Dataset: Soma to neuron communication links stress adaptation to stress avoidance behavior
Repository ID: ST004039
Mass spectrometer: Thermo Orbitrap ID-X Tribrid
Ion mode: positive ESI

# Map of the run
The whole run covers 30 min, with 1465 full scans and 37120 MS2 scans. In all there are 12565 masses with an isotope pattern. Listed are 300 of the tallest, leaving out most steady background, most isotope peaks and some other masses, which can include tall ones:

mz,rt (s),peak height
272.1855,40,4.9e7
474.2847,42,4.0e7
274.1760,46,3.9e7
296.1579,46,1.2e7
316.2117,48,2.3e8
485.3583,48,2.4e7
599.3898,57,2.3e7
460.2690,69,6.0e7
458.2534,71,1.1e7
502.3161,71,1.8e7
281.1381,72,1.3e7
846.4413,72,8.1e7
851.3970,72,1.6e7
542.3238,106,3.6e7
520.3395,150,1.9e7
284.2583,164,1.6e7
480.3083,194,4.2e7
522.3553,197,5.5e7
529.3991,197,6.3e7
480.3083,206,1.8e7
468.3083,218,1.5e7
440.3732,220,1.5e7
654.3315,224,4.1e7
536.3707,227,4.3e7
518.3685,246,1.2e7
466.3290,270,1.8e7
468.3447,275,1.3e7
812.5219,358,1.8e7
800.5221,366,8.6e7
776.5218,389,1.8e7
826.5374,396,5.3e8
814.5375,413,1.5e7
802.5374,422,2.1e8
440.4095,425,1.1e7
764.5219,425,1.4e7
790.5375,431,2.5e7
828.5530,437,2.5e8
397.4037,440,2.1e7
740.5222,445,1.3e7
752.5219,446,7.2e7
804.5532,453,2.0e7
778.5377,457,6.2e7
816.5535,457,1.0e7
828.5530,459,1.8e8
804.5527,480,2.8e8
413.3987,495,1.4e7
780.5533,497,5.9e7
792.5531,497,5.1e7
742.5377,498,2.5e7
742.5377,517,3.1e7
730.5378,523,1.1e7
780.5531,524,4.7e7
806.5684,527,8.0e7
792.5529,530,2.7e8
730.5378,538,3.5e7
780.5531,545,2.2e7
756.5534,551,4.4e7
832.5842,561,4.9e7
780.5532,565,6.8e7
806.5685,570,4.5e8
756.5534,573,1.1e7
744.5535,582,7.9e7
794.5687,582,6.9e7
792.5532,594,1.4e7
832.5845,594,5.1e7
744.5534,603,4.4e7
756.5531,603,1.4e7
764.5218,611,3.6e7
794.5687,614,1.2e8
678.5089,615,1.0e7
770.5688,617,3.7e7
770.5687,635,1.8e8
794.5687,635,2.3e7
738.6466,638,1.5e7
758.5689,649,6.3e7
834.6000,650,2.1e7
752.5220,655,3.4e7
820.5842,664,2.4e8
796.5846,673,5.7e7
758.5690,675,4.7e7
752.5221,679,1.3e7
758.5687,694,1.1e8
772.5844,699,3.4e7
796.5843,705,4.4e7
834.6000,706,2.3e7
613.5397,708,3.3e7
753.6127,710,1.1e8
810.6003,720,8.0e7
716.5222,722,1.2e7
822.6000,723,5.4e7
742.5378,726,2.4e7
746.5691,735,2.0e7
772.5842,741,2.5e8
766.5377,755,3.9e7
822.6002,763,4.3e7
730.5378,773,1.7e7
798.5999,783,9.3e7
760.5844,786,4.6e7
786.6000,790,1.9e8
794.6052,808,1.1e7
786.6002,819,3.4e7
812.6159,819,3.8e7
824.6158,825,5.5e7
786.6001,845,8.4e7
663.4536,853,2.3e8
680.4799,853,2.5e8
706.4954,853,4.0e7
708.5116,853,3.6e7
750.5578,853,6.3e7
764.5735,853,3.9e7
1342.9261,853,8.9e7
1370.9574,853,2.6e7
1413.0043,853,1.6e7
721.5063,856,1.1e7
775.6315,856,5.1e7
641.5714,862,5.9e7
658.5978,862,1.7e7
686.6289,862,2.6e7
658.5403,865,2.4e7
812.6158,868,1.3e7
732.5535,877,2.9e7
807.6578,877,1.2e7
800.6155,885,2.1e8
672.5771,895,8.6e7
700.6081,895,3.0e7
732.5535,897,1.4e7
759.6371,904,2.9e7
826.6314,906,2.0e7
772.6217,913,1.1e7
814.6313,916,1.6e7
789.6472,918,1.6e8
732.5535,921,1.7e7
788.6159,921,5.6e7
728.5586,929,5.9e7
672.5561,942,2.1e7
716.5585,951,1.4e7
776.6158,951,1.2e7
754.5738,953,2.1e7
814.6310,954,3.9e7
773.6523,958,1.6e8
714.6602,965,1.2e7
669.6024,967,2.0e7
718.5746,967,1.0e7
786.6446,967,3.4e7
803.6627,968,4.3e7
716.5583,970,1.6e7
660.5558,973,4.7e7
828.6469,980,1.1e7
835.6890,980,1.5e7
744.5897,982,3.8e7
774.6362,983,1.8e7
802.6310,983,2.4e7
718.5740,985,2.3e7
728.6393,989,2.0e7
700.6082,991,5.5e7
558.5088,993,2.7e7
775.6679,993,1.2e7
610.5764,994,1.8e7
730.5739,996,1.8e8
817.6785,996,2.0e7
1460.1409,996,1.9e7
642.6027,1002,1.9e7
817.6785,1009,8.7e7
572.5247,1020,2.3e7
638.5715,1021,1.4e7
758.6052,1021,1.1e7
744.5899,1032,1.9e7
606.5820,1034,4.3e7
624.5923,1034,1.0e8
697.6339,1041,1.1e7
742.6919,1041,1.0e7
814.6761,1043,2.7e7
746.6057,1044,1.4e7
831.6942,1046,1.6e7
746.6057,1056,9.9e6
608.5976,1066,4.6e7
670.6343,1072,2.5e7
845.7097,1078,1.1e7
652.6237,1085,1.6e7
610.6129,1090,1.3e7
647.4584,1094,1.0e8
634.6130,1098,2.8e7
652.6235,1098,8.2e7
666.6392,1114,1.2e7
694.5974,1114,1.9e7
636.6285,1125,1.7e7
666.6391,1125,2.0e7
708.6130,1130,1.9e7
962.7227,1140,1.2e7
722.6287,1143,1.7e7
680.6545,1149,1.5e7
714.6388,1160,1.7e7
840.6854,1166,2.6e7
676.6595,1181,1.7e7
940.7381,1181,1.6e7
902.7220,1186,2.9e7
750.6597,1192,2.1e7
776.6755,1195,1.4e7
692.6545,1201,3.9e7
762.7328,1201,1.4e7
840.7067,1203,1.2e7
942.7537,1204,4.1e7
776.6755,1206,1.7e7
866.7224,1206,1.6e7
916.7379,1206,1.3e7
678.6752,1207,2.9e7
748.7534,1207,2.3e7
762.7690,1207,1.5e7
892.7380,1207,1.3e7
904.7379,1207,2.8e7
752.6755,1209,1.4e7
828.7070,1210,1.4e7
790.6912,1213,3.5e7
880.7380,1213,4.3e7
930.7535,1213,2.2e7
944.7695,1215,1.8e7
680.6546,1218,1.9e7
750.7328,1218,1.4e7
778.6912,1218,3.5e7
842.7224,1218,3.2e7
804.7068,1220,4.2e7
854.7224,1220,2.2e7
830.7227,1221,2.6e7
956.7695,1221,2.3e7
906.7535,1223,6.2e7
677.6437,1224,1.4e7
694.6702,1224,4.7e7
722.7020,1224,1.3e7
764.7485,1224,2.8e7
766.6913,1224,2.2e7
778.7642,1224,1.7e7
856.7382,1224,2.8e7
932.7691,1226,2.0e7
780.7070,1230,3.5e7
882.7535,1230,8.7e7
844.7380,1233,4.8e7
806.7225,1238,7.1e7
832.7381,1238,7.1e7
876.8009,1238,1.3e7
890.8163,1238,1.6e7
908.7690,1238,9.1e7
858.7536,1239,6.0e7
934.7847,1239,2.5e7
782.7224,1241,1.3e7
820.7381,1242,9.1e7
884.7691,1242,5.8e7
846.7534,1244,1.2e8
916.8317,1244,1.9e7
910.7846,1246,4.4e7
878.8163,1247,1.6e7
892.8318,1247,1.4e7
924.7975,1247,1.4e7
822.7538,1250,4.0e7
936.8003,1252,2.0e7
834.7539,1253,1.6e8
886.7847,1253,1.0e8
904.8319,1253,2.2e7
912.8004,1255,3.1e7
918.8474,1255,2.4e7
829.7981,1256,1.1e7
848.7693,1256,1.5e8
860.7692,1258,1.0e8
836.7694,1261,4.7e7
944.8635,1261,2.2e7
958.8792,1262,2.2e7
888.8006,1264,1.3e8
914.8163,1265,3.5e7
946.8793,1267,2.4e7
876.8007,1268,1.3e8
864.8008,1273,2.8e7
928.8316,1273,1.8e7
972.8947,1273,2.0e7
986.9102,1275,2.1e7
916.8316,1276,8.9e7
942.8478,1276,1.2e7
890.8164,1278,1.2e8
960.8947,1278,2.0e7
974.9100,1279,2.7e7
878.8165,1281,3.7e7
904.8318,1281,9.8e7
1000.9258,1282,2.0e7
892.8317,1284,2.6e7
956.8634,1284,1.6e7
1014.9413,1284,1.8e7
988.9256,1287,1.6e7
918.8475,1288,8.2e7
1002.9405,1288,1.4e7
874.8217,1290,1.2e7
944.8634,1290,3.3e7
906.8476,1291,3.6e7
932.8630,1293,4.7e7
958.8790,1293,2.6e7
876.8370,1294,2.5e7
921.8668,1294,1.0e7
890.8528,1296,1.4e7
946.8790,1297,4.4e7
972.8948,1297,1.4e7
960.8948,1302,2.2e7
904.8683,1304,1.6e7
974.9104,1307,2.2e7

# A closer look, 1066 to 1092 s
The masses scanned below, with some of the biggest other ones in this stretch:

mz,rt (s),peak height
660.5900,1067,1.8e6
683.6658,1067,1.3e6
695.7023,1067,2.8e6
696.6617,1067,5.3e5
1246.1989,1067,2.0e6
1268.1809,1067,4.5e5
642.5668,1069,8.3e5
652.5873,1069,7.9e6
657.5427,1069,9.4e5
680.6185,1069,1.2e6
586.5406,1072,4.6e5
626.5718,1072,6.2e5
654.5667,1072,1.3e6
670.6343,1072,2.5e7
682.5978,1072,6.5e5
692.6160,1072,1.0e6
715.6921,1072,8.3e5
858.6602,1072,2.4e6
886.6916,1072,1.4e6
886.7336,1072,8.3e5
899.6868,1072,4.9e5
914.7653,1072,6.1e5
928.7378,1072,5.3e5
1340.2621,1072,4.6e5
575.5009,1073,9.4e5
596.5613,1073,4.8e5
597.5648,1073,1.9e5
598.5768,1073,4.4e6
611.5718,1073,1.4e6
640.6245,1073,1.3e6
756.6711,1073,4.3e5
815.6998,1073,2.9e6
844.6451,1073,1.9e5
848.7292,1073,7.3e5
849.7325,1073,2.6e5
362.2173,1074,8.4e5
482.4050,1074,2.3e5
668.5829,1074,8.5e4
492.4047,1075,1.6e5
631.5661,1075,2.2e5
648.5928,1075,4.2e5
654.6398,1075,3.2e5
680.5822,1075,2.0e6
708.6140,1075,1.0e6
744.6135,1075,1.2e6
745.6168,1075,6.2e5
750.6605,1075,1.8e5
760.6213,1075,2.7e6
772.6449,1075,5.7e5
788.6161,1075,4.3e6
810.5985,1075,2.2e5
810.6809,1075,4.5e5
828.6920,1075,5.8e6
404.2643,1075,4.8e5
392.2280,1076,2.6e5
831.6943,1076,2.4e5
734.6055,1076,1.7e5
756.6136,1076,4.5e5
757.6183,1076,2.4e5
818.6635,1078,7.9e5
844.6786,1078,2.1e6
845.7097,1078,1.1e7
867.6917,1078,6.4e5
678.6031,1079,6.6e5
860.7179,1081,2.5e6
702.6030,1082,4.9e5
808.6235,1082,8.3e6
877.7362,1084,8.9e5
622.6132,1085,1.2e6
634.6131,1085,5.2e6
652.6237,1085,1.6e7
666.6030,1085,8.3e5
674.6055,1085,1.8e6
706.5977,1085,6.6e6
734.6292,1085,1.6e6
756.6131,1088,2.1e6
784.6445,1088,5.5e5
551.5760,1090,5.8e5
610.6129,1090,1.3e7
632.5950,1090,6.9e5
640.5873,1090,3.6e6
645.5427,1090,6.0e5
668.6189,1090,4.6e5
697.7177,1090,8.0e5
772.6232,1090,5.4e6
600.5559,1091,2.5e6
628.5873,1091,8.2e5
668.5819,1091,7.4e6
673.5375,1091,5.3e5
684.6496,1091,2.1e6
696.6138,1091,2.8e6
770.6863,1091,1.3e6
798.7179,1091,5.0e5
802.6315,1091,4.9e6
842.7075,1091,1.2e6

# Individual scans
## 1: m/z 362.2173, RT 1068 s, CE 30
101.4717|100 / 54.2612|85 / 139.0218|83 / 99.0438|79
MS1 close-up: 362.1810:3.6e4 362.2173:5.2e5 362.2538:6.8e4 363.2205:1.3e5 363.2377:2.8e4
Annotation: Tentative composition C17H32NO7+. This scan alone may not settle the call. Much of the strong signal is not assigned to this ion.

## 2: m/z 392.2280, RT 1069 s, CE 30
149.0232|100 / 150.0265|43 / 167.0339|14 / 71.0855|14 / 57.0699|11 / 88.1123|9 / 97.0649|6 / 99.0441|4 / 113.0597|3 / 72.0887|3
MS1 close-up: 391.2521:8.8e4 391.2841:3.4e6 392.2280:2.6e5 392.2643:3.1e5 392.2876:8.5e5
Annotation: Tentative composition C18H34NO8+. The call may need more than this one scan. The spectrum may be mixed.
Peak assignments:
- 57.0699 C4H9+
- 71.0855 C5H11+
- 97.0649 C6H9O+
- 149.0232 C8H5O3+
- 167.0339 C8H7O4+

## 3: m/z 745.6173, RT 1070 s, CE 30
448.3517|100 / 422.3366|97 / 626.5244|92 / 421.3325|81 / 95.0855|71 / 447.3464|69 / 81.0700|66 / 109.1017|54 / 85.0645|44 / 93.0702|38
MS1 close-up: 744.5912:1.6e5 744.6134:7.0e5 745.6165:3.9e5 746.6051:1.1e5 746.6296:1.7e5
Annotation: The ion is C46H82NO6+. Likely class: Glycerolipids. What was isolated is the M+1 isotope of that ion.

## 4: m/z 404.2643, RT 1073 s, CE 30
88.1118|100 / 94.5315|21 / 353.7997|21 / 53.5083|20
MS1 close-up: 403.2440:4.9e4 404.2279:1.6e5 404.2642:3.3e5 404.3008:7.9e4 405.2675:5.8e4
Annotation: Tentative composition C20H38NO7+. Another ion of the same compound would help confirm this.
Peak assignments:
- 88.1118 C5H14N+

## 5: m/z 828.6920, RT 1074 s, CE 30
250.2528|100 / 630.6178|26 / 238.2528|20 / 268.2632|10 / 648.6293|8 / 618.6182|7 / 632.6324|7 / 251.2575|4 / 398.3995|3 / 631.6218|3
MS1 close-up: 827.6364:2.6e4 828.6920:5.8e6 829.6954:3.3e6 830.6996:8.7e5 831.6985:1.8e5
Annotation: [M+H]+ of HexCer 42:1;O3, C48H93NO9.
Peak assignments:
- 238.2528 C16H32N+
- 250.2528 C17H32N+
- 268.2632 C17H34NO+
- 618.6182 C41H80NO2+
- 630.6178 C42H80NO2+
- 632.6324 C42H82NO2+
- 648.6293 C42H82NO3+

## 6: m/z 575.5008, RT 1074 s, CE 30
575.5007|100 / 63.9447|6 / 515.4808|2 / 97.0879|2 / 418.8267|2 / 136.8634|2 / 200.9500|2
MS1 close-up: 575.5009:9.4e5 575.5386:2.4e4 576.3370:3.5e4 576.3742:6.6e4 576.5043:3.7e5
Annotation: The ion is C35H68NaO4+. Another ion of the same compound would help confirm this.

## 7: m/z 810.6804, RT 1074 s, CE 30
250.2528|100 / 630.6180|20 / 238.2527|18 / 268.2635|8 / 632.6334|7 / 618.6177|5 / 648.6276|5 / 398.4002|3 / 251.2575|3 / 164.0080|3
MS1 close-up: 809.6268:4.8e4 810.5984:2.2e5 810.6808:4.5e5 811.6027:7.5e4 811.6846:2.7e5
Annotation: Elutes with scan 5, and the two masses fit one molecule, C48H93NO9, as [M+H]+ there and [M+H-H2O]+ here. Without that clue: A weak lead: HexCer 42:2;O2, C48H91NO8, [M+H]+.
Peak assignments:
- 238.2527 C16H32N+
- 250.2528 C17H32N+
- 268.2635 C17H34NO+
- 618.6177 C41H80NO2+
- 630.6180 C42H80NO2+
- 632.6334 C42H82NO2+
- 648.6276 C42H82NO3+

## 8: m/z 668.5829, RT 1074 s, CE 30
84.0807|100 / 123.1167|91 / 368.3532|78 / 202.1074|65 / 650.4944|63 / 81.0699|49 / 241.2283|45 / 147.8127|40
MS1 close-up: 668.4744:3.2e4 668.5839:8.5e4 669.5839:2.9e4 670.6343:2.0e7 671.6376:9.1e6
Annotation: The ion is C40H78NO6+. Likely class: Glycerolipids. This scan alone may not settle the call.
Peak assignments:
- 81.0699 C6H9+
- 123.1167 C9H15+
- 202.1074 C9H16NO4+

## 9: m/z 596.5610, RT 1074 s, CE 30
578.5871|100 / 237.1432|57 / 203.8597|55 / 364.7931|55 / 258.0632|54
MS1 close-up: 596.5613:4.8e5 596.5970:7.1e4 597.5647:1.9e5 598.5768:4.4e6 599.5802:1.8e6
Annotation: The ion is C37H74NO4+. This scan alone may not settle the call. Much of the strong signal is not assigned to this ion.

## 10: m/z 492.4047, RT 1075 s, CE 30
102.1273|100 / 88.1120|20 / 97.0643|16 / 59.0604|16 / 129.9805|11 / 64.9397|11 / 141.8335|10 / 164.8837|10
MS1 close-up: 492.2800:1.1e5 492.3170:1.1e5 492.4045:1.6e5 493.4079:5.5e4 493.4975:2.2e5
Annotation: Tentative composition C30H54NO4+. The spectrum may be mixed.
Peak assignments:
- 88.1120 C5H14N+
- 97.0643 C6H9O+
- 102.1273 C6H16N+

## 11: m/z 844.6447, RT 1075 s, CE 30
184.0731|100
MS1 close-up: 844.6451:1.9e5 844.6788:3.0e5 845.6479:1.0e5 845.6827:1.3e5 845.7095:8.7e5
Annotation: Tentative composition C47H91NO9P+. Another ion of the same compound would help confirm this. The spectrum may be mixed.
Peak assignments:
- 184.0731 C5H15NO4P+

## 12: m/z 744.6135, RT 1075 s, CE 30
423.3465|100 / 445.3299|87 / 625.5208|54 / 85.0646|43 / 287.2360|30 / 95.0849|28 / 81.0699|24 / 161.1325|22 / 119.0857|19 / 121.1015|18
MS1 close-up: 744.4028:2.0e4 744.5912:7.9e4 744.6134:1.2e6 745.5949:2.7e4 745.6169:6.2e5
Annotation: Tentative composition C46H82NO6+. Likely class: Glycerolipids.
Peak assignments:
- 81.0699 C6H9+
- 85.0646 C5H9O+
- 95.0849 C7H11+
- 119.0857 C9H11+
- 121.1015 C9H13+
- 161.1325 C12H17+
- 287.2360 C20H31O+
- 423.3465 C26H47O4+
- 445.3299 C28H45O4+
- 625.5208 C44H67NO+•

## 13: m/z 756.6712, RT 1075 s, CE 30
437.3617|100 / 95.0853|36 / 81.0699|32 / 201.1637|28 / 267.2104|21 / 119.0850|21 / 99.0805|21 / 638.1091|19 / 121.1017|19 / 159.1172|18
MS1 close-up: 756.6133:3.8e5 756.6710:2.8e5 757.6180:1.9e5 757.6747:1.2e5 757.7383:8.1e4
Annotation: Tentative composition C45H90NO7+. This scan alone may not settle the call. The spectrum may be mixed.
Peak assignments:
- 81.0699 C6H9+
- 95.0853 C7H11+
- 99.0805 C6H11O+
- 119.0850 C9H11+
- 121.1017 C9H13+
- 159.1172 C12H15+
- 201.1637 C15H21+
- 267.2104 C20H27+

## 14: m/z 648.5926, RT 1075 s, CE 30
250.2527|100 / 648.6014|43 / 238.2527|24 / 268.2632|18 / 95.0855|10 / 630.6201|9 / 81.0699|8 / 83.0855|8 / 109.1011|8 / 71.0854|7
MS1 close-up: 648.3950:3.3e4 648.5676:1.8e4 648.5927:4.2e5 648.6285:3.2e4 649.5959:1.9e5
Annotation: Tentative composition C41H78NO4+.
Peak assignments:
- 71.0854 C5H11+
- 81.0699 C6H9+
- 83.0855 C6H11+
- 95.0855 C7H11+
- 109.1011 C8H13+
- 238.2527 C16H32N+
- 250.2527 C17H32N+
- 268.2632 C17H34NO+

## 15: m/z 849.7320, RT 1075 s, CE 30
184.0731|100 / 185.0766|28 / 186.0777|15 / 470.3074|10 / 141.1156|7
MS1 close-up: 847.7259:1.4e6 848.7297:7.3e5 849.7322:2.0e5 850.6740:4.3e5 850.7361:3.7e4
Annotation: Tentative composition C48H100N2O7P+. What was isolated is the M+2 isotope of that ion.

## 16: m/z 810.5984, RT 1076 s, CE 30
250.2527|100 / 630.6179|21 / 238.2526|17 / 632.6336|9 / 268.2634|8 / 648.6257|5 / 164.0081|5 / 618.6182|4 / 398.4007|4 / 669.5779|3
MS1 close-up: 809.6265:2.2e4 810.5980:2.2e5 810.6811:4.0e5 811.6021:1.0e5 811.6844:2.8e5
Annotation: A weak lead: PE 39:1, C44H86NO8P, [M+Na]+. Another ion of the same compound would help confirm this. The spectrum may be mixed.
Peak assignments:
- 164.0081 C2H8NNaO4P+
- 238.2526 C16H32N+
- 250.2527 C17H32N+
- 268.2634 C17H34NO+
- 618.6182 C41H80NO2+
- 630.6179 C42H80NO2+
- 632.6336 C42H82NO2+

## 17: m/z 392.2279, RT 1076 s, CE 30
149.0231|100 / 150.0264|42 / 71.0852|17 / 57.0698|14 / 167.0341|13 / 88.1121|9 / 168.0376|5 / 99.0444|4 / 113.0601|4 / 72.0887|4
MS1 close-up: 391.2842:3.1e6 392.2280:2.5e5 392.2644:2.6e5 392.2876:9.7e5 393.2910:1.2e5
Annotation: Tentative composition C18H34NO8+. The call may need more than this one scan. The spectrum may be mixed.
Peak assignments:
- 57.0698 C4H9+
- 71.0852 C5H11+
- 149.0231 C8H5O3+
- 167.0341 C8H7O4+

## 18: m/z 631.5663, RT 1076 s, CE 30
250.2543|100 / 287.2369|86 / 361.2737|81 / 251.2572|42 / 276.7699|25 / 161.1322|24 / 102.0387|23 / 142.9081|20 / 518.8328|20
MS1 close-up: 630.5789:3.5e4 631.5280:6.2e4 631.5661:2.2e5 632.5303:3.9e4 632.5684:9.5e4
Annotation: Tentative composition C41H75O4+. Another ion of the same compound would help confirm this.

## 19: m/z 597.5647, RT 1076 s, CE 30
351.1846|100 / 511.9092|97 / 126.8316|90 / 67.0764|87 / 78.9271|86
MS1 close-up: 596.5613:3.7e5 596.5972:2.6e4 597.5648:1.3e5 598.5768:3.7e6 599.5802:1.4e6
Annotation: Tentative composition C37H74NO4+. What was isolated is the M+1 isotope of that ion.

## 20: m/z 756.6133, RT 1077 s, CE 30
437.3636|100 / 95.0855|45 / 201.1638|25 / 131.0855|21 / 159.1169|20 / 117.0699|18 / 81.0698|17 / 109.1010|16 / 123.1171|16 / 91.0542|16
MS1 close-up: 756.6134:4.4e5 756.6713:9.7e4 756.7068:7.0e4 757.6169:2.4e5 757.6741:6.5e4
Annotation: The ion is C47H82NO6+. Likely class: Glycerolipids.
Peak assignments:
- 81.0698 C6H9+
- 91.0542 C7H7+
- 95.0855 C7H11+
- 109.1010 C8H13+
- 117.0699 C9H9+
- 123.1171 C9H15+
- 131.0855 C10H11+
- 159.1169 C12H15+
- 201.1638 C15H21+
- 437.3636 C30H47NO+•

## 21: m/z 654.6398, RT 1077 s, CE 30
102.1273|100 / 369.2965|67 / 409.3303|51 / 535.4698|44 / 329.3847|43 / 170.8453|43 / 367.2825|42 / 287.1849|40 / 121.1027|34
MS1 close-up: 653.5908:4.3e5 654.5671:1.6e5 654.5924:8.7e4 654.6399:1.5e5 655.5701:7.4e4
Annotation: Tentative composition C41H84NO4+. This scan alone may not settle the call. Much of the strong signal is not assigned to this ion. The spectrum may be mixed.

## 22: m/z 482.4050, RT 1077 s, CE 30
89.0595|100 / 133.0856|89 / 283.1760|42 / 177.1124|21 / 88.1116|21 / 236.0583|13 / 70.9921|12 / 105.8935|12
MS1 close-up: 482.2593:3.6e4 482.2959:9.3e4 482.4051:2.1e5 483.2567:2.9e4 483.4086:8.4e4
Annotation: The ion is C25H56NO7+. Likely class: Organooxygen compounds.

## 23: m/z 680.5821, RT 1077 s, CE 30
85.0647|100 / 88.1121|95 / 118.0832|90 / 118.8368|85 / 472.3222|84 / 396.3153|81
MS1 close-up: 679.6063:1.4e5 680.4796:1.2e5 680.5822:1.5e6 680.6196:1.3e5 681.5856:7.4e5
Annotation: Tentative composition C41H78NO6+. This scan alone may not settle the call.

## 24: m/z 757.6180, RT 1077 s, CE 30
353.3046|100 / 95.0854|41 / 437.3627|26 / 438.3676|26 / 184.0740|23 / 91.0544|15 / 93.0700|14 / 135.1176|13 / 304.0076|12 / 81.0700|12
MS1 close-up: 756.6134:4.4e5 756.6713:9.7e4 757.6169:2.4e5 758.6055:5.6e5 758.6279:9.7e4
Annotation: Tentative composition C47H82NO6+.

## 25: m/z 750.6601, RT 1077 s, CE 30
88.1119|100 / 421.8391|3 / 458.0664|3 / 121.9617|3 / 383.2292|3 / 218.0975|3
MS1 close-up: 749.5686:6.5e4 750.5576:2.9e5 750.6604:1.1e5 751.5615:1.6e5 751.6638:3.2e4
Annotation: Tentative composition C46H88NO6+. The spectrum may be mixed.

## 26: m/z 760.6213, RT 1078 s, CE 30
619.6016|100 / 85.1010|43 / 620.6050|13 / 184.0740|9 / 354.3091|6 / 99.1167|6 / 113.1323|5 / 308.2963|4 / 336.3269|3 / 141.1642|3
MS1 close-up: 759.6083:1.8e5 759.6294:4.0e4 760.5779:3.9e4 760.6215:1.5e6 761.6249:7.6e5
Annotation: The ion is C43H87NO7P+. Likely class: Glycerophospholipids.
Peak assignments:
- 85.1010 C6H13+
- 99.1167 C7H15+
- 113.1323 C8H17+
- 619.6016 C41H79O3+

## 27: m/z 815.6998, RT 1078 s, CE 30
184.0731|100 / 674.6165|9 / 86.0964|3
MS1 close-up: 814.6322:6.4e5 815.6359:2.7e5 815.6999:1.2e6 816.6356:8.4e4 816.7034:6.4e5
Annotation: Level 3: SM 42:1;O2 | C47H95N2O6P | [M+H]+.
Peak assignments:
- 184.0731 C5H15NO4P+

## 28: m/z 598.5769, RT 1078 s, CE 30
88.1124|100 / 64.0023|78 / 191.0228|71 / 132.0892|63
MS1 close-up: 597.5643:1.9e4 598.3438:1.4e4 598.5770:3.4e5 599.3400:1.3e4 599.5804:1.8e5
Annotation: Tentative composition C37H76NO4+.

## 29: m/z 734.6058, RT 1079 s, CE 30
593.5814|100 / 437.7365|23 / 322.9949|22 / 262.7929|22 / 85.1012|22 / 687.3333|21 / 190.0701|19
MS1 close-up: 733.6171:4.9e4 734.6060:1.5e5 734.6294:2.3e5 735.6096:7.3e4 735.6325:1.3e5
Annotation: Tentative composition C41H85NO7P+. The spectrum may be mixed.

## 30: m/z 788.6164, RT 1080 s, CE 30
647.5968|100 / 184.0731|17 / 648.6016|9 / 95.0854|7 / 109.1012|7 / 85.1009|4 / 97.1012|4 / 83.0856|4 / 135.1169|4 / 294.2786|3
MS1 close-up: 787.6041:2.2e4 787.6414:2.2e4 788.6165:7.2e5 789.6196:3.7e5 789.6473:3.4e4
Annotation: Comes out with scan 16, and the two masses fit one molecule, C44H86NO8P, as [M+Na]+ there and [M+H]+ here. The ion is then C44H87NO8P+.
Peak assignments:
- 85.1009 C6H13+
- 95.0854 C7H11+
- 109.1012 C8H13+
- 184.0731 C5H15NO4P+
- 647.5968 C42H79O4+

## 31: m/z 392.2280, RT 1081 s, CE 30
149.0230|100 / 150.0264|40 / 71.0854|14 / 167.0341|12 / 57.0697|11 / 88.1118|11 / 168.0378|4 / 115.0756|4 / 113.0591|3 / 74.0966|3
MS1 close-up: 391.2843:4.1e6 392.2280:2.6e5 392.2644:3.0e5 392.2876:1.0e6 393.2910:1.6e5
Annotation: Tentative composition C18H34NO8+. Another ion of the same compound would help confirm this. The spectrum may be mixed.
Peak assignments:
- 57.0697 C4H9+
- 71.0854 C5H11+
- 88.1118 C5H14N+
- 149.0230 C8H5O3+
- 167.0341 C8H7O4+

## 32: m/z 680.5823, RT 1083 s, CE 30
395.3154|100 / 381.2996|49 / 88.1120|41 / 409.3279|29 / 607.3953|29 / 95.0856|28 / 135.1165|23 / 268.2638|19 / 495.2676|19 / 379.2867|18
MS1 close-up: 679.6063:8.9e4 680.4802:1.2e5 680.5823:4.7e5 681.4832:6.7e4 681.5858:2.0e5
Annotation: Tentative composition C41H78NO6+. Likely class: Glycerolipids.
Peak assignments:
- 95.0856 C7H11+
- 135.1165 C10H15+
- 268.2638 C17H34NO+
- 381.2996 C23H41O4+
- 395.3154 C24H43O4+

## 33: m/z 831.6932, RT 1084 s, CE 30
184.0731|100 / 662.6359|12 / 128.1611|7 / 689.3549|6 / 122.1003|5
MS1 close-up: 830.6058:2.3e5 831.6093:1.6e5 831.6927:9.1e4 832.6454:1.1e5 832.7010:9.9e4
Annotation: A weak lead: SM 42:1;O3, C47H95N2O7P, [M+H]+. The spectrum may be mixed.
Peak assignments:
- 184.0731 C5H15NO4P+

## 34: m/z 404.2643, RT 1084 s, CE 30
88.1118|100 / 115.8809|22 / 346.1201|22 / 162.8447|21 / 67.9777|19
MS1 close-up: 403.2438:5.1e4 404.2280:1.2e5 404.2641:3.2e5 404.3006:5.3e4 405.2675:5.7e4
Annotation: Tentative composition C20H38NO7+. This scan alone may not settle the call.
Peak assignments:
- 88.1118 C5H14N+

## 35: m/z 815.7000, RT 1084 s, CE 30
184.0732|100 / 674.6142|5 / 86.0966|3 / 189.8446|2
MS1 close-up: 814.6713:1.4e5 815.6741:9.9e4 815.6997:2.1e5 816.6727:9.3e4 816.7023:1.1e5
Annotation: [M+H]+ of SM 42:1;O2, C47H95N2O6P (rule-based lipid annotation). Only the total of carbons and double bonds is known.
Peak assignments:
- 184.0732 C5H15NO4P+

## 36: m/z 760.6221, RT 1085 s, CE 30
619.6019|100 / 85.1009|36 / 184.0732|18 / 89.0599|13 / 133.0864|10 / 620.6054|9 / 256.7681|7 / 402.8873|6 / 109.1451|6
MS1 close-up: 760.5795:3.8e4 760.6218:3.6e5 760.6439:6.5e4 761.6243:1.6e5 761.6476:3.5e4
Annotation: The ion is C43H87NO7P+. Likely class: Glycerophospholipids.
Peak assignments:
- 85.1009 C6H13+
- 184.0732 C5H15NO4P+
- 619.6019 C41H79O3+

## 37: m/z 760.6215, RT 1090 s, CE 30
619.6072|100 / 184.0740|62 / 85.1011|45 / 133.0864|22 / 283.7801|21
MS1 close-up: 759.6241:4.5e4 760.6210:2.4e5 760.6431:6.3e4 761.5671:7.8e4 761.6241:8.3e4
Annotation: The ion is C43H87NO7P+. This scan alone may not settle the call.

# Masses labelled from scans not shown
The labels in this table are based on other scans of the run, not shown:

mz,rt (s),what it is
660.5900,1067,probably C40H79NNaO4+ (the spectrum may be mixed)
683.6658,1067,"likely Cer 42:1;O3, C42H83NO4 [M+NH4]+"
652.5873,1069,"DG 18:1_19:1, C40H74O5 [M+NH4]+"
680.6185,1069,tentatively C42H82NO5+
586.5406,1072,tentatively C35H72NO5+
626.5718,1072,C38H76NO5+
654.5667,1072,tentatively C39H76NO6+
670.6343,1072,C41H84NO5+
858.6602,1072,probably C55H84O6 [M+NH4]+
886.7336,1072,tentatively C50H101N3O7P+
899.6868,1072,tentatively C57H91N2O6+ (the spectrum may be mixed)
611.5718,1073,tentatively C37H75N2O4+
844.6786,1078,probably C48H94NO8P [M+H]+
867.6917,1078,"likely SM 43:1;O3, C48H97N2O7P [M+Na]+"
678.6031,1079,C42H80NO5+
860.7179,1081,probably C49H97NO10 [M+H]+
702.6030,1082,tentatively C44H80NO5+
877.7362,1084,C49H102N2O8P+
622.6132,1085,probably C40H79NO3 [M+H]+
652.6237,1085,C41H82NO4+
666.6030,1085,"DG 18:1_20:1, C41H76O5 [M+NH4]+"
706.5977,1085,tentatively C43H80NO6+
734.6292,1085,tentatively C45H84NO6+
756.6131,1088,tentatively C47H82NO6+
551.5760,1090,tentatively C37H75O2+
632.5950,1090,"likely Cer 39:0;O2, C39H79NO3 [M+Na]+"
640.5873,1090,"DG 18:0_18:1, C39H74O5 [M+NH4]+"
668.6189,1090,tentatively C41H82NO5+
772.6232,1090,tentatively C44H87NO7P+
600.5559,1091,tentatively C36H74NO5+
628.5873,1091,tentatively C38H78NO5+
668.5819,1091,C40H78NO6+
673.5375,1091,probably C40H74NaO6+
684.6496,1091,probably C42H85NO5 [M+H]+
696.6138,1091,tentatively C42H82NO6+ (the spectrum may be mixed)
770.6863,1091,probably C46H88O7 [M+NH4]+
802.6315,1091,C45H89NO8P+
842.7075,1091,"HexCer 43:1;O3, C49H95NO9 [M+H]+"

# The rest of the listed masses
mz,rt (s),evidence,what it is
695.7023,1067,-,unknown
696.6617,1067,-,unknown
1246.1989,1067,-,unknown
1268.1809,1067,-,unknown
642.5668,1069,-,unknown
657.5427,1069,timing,probably [M+Na]+ of the molecule that gives 652.5873 (DG 18:1_19:1)
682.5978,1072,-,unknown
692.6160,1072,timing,probably [M+Na]+ of the molecule that gives 670.6343 (C41H83NO5)
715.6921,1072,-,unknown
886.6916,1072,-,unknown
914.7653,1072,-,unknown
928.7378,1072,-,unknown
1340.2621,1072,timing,probably [2M+H]+ of the molecule that gives 670.6343 (C41H83NO5)
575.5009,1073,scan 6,probably C35H68NaO4+
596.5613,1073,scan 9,probably C37H74NO4+ (the spectrum may be mixed)
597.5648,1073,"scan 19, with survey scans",probably an isotope peak of 596.5613
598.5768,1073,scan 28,tentatively C37H76NO4+
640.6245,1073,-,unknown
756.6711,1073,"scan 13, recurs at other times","tentatively C45H90NO7+ (the spectrum may be mixed) (perhaps background, or a peak's tail)"
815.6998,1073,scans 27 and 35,"SM 42:1;O2, C47H95N2O6P [M+H]+"
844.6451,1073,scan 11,tentatively C47H91NO9P+ (the spectrum may be mixed)
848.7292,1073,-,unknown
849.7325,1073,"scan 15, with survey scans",probably an isotope peak of 848.7292
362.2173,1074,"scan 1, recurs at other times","tentatively C17H32NO7+ (the spectrum may be mixed) (perhaps background, or a peak's tail)"
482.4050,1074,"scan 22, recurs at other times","C25H56NO7+ (perhaps background, or a peak's tail)"
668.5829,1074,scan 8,probably C40H78NO6+
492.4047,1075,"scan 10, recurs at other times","tentatively C30H54NO4+ (the spectrum may be mixed) (perhaps background, or a peak's tail)"
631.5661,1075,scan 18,tentatively C41H75O4+
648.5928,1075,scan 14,tentatively C41H78NO4+
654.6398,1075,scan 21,tentatively C41H84NO4+ (the spectrum may be mixed)
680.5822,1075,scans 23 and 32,tentatively C41H78NO6+
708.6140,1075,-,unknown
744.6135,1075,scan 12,tentatively C46H82NO6+
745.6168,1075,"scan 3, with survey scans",probably an isotope peak of 744.6135
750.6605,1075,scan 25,"tentatively C46H88NO6+ (the spectrum may be mixed), which with 772.6449 fits [M+H]+ of C46H87NO6"
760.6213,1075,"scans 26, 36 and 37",C43H87NO7P+
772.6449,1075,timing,probably [M+Na]+ of the molecule that gives 750.6605 (tentatively C46H87NO6)
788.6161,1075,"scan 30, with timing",probably [M+H]+ of the molecule that gives 810.5985 (tentatively PE 39:1)
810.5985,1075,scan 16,"tentatively PE 39:1, C44H86NO8P [M+Na]+ (the spectrum may be mixed)"
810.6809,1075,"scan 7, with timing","tentatively HexCer 42:2;O2, C48H91NO8 [M+H]+, though it may just be [M+H-H2O]+ of the molecule that gives 828.6920 (HexCer 42:1;O3)"
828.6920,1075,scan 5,"HexCer 42:1;O3, C48H93NO9 [M+H]+"
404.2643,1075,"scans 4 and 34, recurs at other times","tentatively C20H38NO7+ (perhaps background, or a peak's tail)"
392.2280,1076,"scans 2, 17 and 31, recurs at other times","tentatively C18H34NO8+ (the spectrum may be mixed) (perhaps background, or a peak's tail)"
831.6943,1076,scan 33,"tentatively SM 42:1;O3, C47H95N2O7P [M+H]+ (the spectrum may be mixed)"
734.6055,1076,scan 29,tentatively C41H85NO7P+ (the spectrum may be mixed)
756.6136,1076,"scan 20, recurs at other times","C47H82NO6+ (perhaps background, or a peak's tail)"
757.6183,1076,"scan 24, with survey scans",probably an isotope peak of 756.6136
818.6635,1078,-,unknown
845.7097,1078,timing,probably [M+H]+ of the molecule that gives 867.6917 (likely SM 43:1;O3)
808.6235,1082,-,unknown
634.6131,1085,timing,probably [M+H-H2O]+ of the molecule that gives 652.6237 (C41H81NO4)
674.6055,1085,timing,probably [M+Na]+ of the molecule that gives 652.6237 (C41H81NO4)
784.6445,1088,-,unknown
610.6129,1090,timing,probably [M+H]+ of the molecule that gives 632.5950 (likely Cer 39:0;O2)
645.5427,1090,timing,probably [M+Na]+ of the molecule that gives 640.5873 (DG 18:0_18:1)
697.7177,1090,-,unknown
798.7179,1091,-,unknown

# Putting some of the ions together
- At 1069 s, 2 masses probably come from one molecule, DG 18:1_19:1 (C40H74O5): 652.5873 [M+NH4]+ and 657.5427 [M+Na]+.
- At 1072 s, 3 masses probably come from one molecule, C41H83NO5: 670.6343 [M+H]+, 692.6160 [M+Na]+ and 1340.2621 [2M+H]+.
- At 1075 s, 2 masses probably come from one molecule, tentatively PE 39:1 (C44H86NO8P): 810.5985 [M+Na]+ and 788.6161 [M+H]+.
- At 1075 s, 2 masses probably come from one molecule, C46H87NO6: 750.6605 [M+H]+ and 772.6449 [M+Na]+.
- At 1078 s, 2 masses probably come from one molecule, likely SM 43:1;O3 (C48H97N2O7P): 867.6917 [M+Na]+ and 845.7097 [M+H]+.
- At 1085 s, 3 masses probably come from one molecule, C41H81NO4: 652.6237 [M+H]+, 674.6055 [M+Na]+ and 634.6131 [M+H-H2O]+.
- At 1090 s, 2 masses probably come from one molecule, DG 18:0_18:1 (C39H74O5): 640.5873 [M+NH4]+ and 645.5427 [M+Na]+.
- At 1090 s, 2 masses probably come from one molecule, likely Cer 39:0;O2 (C39H79NO3): 632.5950 [M+Na]+ and 610.6129 [M+H]+.